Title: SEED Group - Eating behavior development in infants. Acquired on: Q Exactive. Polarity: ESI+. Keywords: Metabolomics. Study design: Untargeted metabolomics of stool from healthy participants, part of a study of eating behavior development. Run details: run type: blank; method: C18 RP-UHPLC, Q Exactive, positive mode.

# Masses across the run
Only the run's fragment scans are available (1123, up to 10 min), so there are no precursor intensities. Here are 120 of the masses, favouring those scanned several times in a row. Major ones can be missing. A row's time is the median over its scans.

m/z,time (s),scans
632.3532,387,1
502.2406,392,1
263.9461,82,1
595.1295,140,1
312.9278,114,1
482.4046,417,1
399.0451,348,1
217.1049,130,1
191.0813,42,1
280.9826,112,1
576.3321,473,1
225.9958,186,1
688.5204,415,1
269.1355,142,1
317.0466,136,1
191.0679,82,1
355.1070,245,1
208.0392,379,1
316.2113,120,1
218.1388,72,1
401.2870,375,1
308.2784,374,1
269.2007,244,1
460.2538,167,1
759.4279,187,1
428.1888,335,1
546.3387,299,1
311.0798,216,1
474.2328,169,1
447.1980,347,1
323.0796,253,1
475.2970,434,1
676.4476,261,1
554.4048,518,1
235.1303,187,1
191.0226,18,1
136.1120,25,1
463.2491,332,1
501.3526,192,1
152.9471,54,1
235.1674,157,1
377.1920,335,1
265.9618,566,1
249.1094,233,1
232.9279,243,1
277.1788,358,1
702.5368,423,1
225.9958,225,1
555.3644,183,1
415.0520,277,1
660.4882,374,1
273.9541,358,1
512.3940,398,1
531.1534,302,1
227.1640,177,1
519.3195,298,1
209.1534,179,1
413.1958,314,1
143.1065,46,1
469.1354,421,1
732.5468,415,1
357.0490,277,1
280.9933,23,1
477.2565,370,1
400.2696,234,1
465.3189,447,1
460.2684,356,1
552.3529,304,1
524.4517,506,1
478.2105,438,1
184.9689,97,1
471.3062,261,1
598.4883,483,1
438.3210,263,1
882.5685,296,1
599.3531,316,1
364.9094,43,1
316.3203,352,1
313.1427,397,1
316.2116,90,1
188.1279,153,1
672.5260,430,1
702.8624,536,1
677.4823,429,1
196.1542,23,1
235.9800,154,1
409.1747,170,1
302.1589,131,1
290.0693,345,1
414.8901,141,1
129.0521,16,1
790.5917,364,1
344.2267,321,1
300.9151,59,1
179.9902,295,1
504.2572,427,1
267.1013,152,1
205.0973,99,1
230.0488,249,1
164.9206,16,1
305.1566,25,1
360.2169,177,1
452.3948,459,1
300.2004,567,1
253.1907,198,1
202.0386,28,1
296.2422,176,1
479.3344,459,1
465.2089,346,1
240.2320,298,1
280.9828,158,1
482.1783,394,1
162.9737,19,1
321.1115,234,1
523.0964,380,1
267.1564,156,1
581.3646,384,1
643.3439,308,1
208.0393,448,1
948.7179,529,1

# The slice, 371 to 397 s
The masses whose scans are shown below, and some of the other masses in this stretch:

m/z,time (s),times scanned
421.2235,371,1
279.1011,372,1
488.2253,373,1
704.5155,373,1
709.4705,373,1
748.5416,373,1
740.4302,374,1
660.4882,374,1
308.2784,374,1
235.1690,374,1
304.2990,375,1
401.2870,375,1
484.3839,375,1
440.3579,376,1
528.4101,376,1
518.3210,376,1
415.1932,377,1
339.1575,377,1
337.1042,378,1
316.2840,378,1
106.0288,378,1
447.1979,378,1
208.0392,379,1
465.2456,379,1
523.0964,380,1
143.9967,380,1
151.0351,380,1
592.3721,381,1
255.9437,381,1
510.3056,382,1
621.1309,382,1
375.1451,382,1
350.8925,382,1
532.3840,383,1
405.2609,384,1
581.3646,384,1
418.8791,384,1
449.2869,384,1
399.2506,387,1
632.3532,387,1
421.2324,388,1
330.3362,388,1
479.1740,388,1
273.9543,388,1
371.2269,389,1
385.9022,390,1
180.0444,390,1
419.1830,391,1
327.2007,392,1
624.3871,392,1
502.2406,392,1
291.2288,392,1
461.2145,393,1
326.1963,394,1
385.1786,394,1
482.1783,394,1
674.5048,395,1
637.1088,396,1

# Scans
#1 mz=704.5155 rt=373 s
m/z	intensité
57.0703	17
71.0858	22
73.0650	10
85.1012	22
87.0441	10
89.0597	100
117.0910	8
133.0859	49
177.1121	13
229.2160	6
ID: Fragment formulas: 133.0859 C6H13O3+, 89.0597 C4H9O2+, 85.1012 C6H13+. [M+NH4]+ of C34H70O13; a weak lead is CCCCCCCCCCOCCOCCOCCOCCOCCOCCOCCOCCOCCOCCOCCOCCO or something close to it. Likely class: Organooxygen compounds.

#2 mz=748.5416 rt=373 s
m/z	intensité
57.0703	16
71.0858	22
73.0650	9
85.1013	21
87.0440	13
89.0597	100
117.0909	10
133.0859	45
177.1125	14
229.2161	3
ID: Assigned ions: 133.0859 C6H13O3+, 89.0597 C4H9O2+. [M+NH4]+ of C36H74O14; a weak lead is CCCCCCCCCCOCCOCCOCCOCCOCCOCCOCCOCCOCCOCCOCCOCCOCCO or something close to it. Likely class: Organooxygen compounds.

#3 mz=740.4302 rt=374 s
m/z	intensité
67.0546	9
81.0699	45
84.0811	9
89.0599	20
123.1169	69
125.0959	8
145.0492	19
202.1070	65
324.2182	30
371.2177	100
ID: Low-mass fragments fit 123.1169 C9H15+, 89.0599 C4H9O2+, 84.0811 C5H10N+, 81.0699 C6H9+, 67.0546 C5H7+. Often a marker: 89.0599 (polyethylene glycol unit); isomers are possible.

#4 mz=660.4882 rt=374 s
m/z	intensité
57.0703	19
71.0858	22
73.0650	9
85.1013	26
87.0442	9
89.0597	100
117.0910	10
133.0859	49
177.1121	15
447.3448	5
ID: Assigned ions: 133.0859 C6H13O3+, 89.0597 C4H9O2+. [M+NH4]+ of C32H66O12; a weak lead is CCCCCCCCCCOCCOCCOCCOCCOCCOCCOCCOCCOCCOCCOCCO or something close to it. Likely class: Organooxygen compounds.

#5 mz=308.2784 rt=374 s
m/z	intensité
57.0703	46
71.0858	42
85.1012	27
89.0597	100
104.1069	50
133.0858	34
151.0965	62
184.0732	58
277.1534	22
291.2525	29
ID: Neutral losses: NH3 to 291.2525. Low-mass fragments fit 151.0965 C6H15O4+, 104.1069 C5H14NO+, 89.0597 C4H9O2+, 71.0858 C5H11+, 57.0703 C4H9+. Often a marker: 104.1069 (choline), 89.0597 (polyethylene glycol unit); isomers are possible.

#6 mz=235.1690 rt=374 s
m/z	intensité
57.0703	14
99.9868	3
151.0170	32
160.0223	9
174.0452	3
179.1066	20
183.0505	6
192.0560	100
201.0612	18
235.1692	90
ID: Neutral losses: C4H8 to 179.1066. Ion formula C15H23O2+; adduct and structure open. This scan alone may not settle the call. Some main peaks are unassigned, so the spectrum may be mixed.

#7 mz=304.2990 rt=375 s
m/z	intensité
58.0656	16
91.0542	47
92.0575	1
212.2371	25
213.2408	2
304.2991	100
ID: Peaks explained: 212.2371 C14H30N+, 91.0542 C7H7+, 58.0656 C3H8N+. Benzododecinium, CCCCCCCCCCCC[N+](C)(C)Cc1ccccc1 or a close isomer (C21H38N, [M]+). Likely class: Benzene and substituted derivatives.

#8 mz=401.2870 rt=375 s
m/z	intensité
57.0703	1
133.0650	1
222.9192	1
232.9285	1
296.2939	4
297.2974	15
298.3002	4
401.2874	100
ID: Ion formula probably C20H42NaO6+. This ion alone may not settle the call.

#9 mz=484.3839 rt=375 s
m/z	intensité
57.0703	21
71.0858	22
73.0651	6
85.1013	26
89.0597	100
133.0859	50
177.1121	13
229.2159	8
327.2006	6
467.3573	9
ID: Assigned product ions: 133.0859 C6H13O3+, 89.0597 C4H9O2+, 85.1013 C6H13+, 71.0858 C5H11+. [M+NH4]+ of C24H50O8; a weak lead is CCCCCCCCCCOCCOCCOCCOCCOCCOCCOCCO or something close to it. Likely class: Organooxygen compounds.

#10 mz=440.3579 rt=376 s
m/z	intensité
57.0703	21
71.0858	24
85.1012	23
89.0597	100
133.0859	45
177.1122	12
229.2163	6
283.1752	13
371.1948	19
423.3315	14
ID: Neutral losses: NH3 to 423.3315. Fragment formulas: 133.0859 C6H13O3+, 89.0597 C4H9O2+. [M+NH4]+ of C22H46O7; a weak lead is CCCCCCCCCCOCCOCCOCCOCCOCCOCCO or something close to it. Likely class: Organooxygen compounds.

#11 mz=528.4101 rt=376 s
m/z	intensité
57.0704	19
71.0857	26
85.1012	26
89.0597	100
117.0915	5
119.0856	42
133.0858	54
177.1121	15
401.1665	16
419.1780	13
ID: Assigned product ions: 133.0858 C6H13O3+, 119.0856 C9H11+, 89.0597 C4H9O2+. [M+NH4]+ of C26H54O9; a weak lead is CCCCCCCCCCOCCOCCOCCOCCOCCOCCOCCOCCO or something close to it. Likely class: Organooxygen compounds.

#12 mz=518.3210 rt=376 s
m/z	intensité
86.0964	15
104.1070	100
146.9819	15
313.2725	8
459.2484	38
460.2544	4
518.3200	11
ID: Losses: C3H9N (trimethylamine) to 459.2484. Marker ions: 104.1070 choline. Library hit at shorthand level: LPC 16:0 | C24H50NO7P | [M+Na]+. The spectrum gives chain length, not branching or attachment site. (lysophosphatidylcholine)

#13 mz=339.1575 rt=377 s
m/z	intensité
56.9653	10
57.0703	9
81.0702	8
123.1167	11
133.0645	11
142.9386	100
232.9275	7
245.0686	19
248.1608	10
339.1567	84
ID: Low-mass fragments fit 123.1167 C9H15+, 81.0702 C6H9+, 57.0703 C4H9+.

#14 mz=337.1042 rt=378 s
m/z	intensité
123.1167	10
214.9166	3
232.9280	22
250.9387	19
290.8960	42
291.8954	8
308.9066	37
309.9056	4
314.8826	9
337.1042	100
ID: Ion formula C18H18NaO5+; adduct and structure open. This ion alone may not settle the call. Some main peaks are unassigned, so the spectrum may be mixed.

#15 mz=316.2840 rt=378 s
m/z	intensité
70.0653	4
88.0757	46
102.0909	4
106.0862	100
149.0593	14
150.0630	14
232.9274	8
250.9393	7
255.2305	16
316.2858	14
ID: Likely N,N-bis(2-hydroxyethyl)tetradecanamide, CCCCCCCCCCCCCC(=O)N(CCO)CCO or a close isomer (C18H37NO3, [M+H]+). Likely class: Fatty Acyls.

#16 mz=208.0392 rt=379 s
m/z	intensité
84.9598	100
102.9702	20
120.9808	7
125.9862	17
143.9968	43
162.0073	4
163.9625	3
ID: Reads as calcium adduct ion (CaC7H10N3O2+).

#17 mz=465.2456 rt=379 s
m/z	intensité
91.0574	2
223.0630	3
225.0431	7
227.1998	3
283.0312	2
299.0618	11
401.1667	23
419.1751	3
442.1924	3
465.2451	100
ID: Ion formula probably C23H38NaO8+. This ion alone may not settle the call.

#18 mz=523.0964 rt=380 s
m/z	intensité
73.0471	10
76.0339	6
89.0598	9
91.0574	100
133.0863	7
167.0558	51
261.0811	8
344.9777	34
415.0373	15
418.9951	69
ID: Low-mass fragments fit 133.0863 C6H13O3+, 89.0598 C4H9O2+.

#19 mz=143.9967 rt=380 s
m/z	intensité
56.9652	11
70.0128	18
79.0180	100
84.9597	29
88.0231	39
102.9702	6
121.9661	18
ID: Likely inorganic or metal-containing ion. This scan alone may not settle the call.

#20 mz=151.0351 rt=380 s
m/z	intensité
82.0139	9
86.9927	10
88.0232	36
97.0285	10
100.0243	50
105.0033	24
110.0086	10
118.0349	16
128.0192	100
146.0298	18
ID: Reads as magnesium adduct ion (MgC5H7N2O2+). This scan alone may not settle the call.

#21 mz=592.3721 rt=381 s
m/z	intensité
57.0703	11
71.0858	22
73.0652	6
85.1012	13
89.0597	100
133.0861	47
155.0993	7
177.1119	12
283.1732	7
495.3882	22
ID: Fragment formulas: 495.3882 C26H55O8+, 133.0861 C6H13O3+, 89.0597 C4H9O2+, 71.0858 C5H11+. [M+NH4]+ of C26H54O11S; a weak lead is CCCCCCCCCCCCOCCOCCOCCOCCOCCOCCOCCOS(=O)(=O)O or something close to it. Likely class: Organic sulfuric acids and derivatives.

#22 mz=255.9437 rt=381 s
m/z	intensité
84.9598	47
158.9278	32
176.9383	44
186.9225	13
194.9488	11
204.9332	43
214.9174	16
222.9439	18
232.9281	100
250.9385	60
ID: Likely inorganic or metal-containing ion.

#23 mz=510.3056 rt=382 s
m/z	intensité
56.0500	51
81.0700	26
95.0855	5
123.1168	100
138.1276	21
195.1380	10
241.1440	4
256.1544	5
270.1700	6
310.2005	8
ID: Assigned ions: 123.1168 C9H15+, 81.0700 C6H9+, 56.0500 C3H6N+. Ion formula probably C27H44NO8+.

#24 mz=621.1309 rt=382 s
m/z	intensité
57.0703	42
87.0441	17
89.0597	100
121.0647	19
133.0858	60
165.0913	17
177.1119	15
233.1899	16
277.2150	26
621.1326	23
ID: Low-mass fragments fit 133.0858 C6H13O3+, 121.0647 C8H9O+, 89.0597 C4H9O2+, 87.0441 C4H7O2+, 57.0703 C4H9+. Often a marker: 133.0858 (polyethylene glycol unit), 89.0597 (polyethylene glycol unit); isomers are possible.

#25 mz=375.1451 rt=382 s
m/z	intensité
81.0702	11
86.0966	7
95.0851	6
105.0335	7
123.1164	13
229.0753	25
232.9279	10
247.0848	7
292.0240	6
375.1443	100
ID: Low-mass fragments fit 123.1164 C9H15+, 95.0851 C7H11+, 86.0966 C5H12N+, 81.0702 C6H9+. Often a marker: 86.0966 (leucine or isoleucine immonium); isomers are possible.

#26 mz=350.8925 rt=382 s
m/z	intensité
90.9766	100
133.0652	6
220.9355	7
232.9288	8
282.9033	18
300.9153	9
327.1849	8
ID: Likely inorganic or metal-containing ion.

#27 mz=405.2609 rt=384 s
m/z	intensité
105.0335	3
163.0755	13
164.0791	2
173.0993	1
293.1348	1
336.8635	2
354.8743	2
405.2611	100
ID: Assigned product ions: 293.1348 C14H22NaO5+, 163.0755 C10H11O2+, 105.0335 C7H5O+. Ion formula probably C22H38NaO5+.

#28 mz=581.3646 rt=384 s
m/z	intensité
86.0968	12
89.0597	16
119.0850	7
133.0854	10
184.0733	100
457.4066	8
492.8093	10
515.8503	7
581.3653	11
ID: Low-mass fragments fit 119.0850 C9H11+, 89.0597 C4H9O2+, 86.0968 C5H12N+. Often a marker: 89.0597 (polyethylene glycol unit); isomers are possible.

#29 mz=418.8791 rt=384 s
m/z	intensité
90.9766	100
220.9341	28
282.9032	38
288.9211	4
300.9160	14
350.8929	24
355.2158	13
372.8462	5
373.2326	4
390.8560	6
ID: Likely inorganic or metal-containing ion.

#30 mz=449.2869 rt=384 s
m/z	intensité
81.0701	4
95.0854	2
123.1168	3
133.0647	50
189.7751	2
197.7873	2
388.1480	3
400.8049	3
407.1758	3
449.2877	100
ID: Tentatively CC(C)(C)CC(C)(C)c1ccc(OCCOCCOCCOCCOCCO)cc1 (C24H42O6, [M+Na]+). This ion alone may not settle the call.

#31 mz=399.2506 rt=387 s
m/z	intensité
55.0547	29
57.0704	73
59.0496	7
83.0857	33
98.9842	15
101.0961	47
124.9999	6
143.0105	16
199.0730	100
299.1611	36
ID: Assigned product ions: 299.1611 C12H28O6P+, 199.0730 C6H16O5P+, 101.0961 C6H13O+, 83.0857 C6H11+, 57.0704 C4H9+, 55.0547 C4H7+. Tentatively Tri(butoxyethyl)phosphate, CCCCOCCOP(=O)(OCCOCCCC)OCCOCCCC (C18H39O7P, [M+H]+). Likely class: Organic phosphoric acids and derivatives.
Ranked candidates for C18H39O7P [M+H]+: Tri(butoxyethyl)phosphate, CCCCOCCOP(=O)(OCCOCCCC)OCCOCCCC: 0.58; not listed: 0.42

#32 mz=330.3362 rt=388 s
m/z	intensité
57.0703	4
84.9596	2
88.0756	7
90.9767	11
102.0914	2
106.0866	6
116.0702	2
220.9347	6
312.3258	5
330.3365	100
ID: Neutral losses: H2O to 312.3258. Ion formula C20H44NO2+; adduct and structure open.

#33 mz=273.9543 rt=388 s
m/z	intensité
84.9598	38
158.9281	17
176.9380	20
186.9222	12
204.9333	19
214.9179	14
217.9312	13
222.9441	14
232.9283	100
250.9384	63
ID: Likely inorganic or metal-containing ion.

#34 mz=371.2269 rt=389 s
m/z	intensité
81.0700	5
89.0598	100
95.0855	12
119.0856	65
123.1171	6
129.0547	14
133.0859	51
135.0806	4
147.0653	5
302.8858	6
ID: Tentatively Octaethylene glycol, OCCOCCOCCOCCOCCOCCOCCOCCO (C16H34O9, [M+H]+). This scan alone may not settle the call.
Ranked candidates for C16H34O9 [M+H]+: Octaethylene glycol, OCCOCCOCCOCCOCCOCCOCCOCCO: 0.69; not listed: 0.31

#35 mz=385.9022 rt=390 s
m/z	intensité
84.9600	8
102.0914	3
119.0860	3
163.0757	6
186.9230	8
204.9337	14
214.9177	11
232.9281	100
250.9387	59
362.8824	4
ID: Likely inorganic or metal-containing ion.

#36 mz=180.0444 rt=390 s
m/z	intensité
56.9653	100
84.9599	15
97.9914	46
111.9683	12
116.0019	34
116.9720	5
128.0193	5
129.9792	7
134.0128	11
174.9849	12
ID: Reads as calcium adduct ion (CaC6H10N3O+).

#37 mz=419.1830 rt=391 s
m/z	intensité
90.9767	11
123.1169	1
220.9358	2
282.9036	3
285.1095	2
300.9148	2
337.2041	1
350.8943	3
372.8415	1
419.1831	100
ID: Ion formula C24H28NaO5+; adduct and structure open. This ion alone may not settle the call.

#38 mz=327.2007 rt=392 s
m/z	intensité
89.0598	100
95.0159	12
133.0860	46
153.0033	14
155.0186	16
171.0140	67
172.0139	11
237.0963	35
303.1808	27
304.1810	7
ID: Fragment formulas: 133.0860 C6H13O3+, 89.0598 C4H9O2+. [M+H]+ of C14H30O8, probably heptaethylene glycol, OCCOCCOCCOCCOCCOCCOCCO.
Ranked candidates for C14H30O8 [M+H]+: heptaethylene glycol, OCCOCCOCCOCCOCCOCCOCCO: 0.77; not listed: 0.23

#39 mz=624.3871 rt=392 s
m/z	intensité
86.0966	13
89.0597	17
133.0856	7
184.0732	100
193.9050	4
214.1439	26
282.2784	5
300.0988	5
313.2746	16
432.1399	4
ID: Fragments: 313.2746 C19H37O3+, 214.1439 C11H20NO3+, 184.0732 C5H15NO4P+, 133.0856 C6H13O3+, 89.0597 C4H9O2+, 86.0966 C5H12N+. Ion formula probably C30H59NO10P+.

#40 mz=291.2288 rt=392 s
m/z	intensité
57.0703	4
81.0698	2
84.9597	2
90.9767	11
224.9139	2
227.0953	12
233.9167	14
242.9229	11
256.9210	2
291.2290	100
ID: Ion formula C17H32NaO2+; adduct and structure open. This ion alone may not settle the call.

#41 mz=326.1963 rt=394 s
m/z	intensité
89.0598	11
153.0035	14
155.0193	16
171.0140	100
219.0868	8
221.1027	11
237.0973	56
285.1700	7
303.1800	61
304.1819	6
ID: Low-mass fragments fit 89.0598 C4H9O2+.

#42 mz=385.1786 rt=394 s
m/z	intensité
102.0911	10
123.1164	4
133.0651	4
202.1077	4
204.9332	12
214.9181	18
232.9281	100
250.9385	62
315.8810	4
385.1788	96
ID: Ion formula probably C21H30KO4+. This scan alone may not settle the call. Some main peaks are unassigned, so the spectrum may be mixed.

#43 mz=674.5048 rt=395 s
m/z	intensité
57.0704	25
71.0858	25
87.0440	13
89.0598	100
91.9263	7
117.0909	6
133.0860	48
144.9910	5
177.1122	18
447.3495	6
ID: Fragment formulas: 177.1122 C8H17O4+, 133.0860 C6H13O3+, 89.0598 C4H9O2+, 87.0440 C4H7O2+, 71.0858 C5H11+, 57.0704 C4H9+. [M+NH4]+ of C33H68O12; a weak lead is CCCCCCCCCCCOCCOCCOCCOCCOCCOCCOCCOCCOCCOCCOCCO or something close to it. Likely class: Organooxygen compounds.

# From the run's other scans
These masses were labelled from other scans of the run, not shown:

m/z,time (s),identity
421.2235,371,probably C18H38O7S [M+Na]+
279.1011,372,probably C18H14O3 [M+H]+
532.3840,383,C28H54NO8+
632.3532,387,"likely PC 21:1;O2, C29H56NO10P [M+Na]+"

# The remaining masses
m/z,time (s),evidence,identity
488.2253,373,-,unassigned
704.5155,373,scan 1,"tentatively CCCCCCCCCCOCCOCCOCCOCCOCCOCCOCCOCCOCCOCCOCCOCCO or an isomer, C34H70O13 [M+NH4]+, usually a lab contaminant"
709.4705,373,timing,"probably [M+Na]+ of the molecule that gives 704.5155 (C34H70O13), usually a lab contaminant"
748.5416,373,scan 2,"tentatively CCCCCCCCCCOCCOCCOCCOCCOCCOCCOCCOCCOCCOCCOCCOCCOCCO or an isomer, C36H74O14 [M+NH4]+, usually a lab contaminant"
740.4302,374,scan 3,unassigned
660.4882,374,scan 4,"tentatively CCCCCCCCCCOCCOCCOCCOCCOCCOCCOCCOCCOCCOCCOCCO or an isomer, C32H66O12 [M+NH4]+, usually a lab contaminant"
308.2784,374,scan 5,unassigned
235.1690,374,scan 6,probably C15H23O2+ (the spectrum may be mixed)
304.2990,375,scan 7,"Benzododecinium or an isomer, C21H38N [M]+, usually a lab contaminant"
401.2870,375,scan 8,tentatively C20H42NaO6+
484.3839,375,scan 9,"tentatively CCCCCCCCCCOCCOCCOCCOCCOCCOCCOCCO or an isomer, C24H50O8 [M+NH4]+, usually a lab contaminant"
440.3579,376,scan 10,"tentatively CCCCCCCCCCOCCOCCOCCOCCOCCOCCO or an isomer, C22H46O7 [M+NH4]+, usually a lab contaminant"
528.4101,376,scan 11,"tentatively CCCCCCCCCCOCCOCCOCCOCCOCCOCCOCCOCCO or an isomer, C26H54O9 [M+NH4]+, usually a lab contaminant"
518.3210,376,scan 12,"putatively LPC 16:0, C24H50NO7P [M+Na]+"
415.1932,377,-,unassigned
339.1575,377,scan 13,unassigned
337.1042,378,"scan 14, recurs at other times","probably C18H18NaO5+ (the spectrum may be mixed) (perhaps background, or a peak's tail)"
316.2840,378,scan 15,"likely N,N-bis(2-hydroxyethyl)tetradecanamide or an isomer, C18H37NO3 [M+H]+, usually a lab contaminant"
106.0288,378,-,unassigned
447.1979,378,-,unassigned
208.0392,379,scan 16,probably a calcium adduct ion
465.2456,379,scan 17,tentatively C23H38NaO8+
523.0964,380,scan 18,unassigned
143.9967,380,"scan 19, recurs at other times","probably an inorganic or metal-containing ion (perhaps background, or a peak's tail)"
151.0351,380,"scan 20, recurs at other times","probably a magnesium adduct ion (perhaps background, or a peak's tail)"
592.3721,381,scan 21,"tentatively CCCCCCCCCCCCOCCOCCOCCOCCOCCOCCOCCOS(=O)(=O)O or an isomer, C26H54O11S [M+NH4]+, usually a lab contaminant"
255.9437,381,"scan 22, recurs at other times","probably an inorganic or metal-containing ion (perhaps background, or a peak's tail)"
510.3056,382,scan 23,tentatively C27H44NO8+
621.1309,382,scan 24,unassigned
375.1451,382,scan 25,unassigned
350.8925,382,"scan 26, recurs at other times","probably an inorganic or metal-containing ion (perhaps background, or a peak's tail)"
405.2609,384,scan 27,tentatively C22H38NaO5+
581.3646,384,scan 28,unassigned
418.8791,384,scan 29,probably an inorganic or metal-containing ion
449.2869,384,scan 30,"tentatively CC(C)(C)CC(C)(C)c1ccc(OCCOCCOCCOCCOCCO)cc1, C24H42O6 [M+Na]+, usually a lab contaminant"
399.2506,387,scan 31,"tentatively Tri(butoxyethyl)phosphate, C18H39O7P [M+H]+, usually a lab contaminant"
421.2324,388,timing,"probably [M+Na]+ of the molecule that gives 399.2506 (tentatively Tri(butoxyethyl)phosphate), usually a lab contaminant"
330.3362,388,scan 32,C20H44NO2+
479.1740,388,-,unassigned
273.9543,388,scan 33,probably an inorganic or metal-containing ion
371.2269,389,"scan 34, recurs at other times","tentatively Octaethylene glycol, C16H34O9 [M+H]+, usually a lab contaminant (perhaps background, or a peak's tail)"
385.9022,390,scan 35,probably an inorganic or metal-containing ion
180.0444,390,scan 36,probably a calcium adduct ion
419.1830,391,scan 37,probably C24H28NaO5+
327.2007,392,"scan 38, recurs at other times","likely heptaethylene glycol, C14H30O8 [M+H]+, usually a lab contaminant (perhaps background, or a peak's tail)"
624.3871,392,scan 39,tentatively C30H59NO10P+
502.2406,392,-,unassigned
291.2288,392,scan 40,probably C17H32NaO2+
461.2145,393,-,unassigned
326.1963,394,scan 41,unassigned
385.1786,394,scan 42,tentatively C21H30KO4+ (the spectrum may be mixed)
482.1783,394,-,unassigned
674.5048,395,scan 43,"tentatively CCCCCCCCCCCOCCOCCOCCOCCOCCOCCOCCOCCOCCOCCOCCO or an isomer, C33H68O12 [M+NH4]+, usually a lab contaminant"
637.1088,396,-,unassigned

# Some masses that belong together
- At 373 s, 2 masses probably come from one molecule, tentatively CCCCCCCCCCOCCOCCOCCOCCOCCOCCOCCOCCOCCOCCOCCOCCO or an isomer (C34H70O13), usually a lab contaminant: 704.5155 [M+NH4]+ and 709.4705 [M+Na]+.
- At 387 s, 2 masses probably come from one molecule, tentatively Tri(butoxyethyl)phosphate (C18H39O7P), usually a lab contaminant: 399.2506 [M+H]+ and 421.2324 [M+Na]+.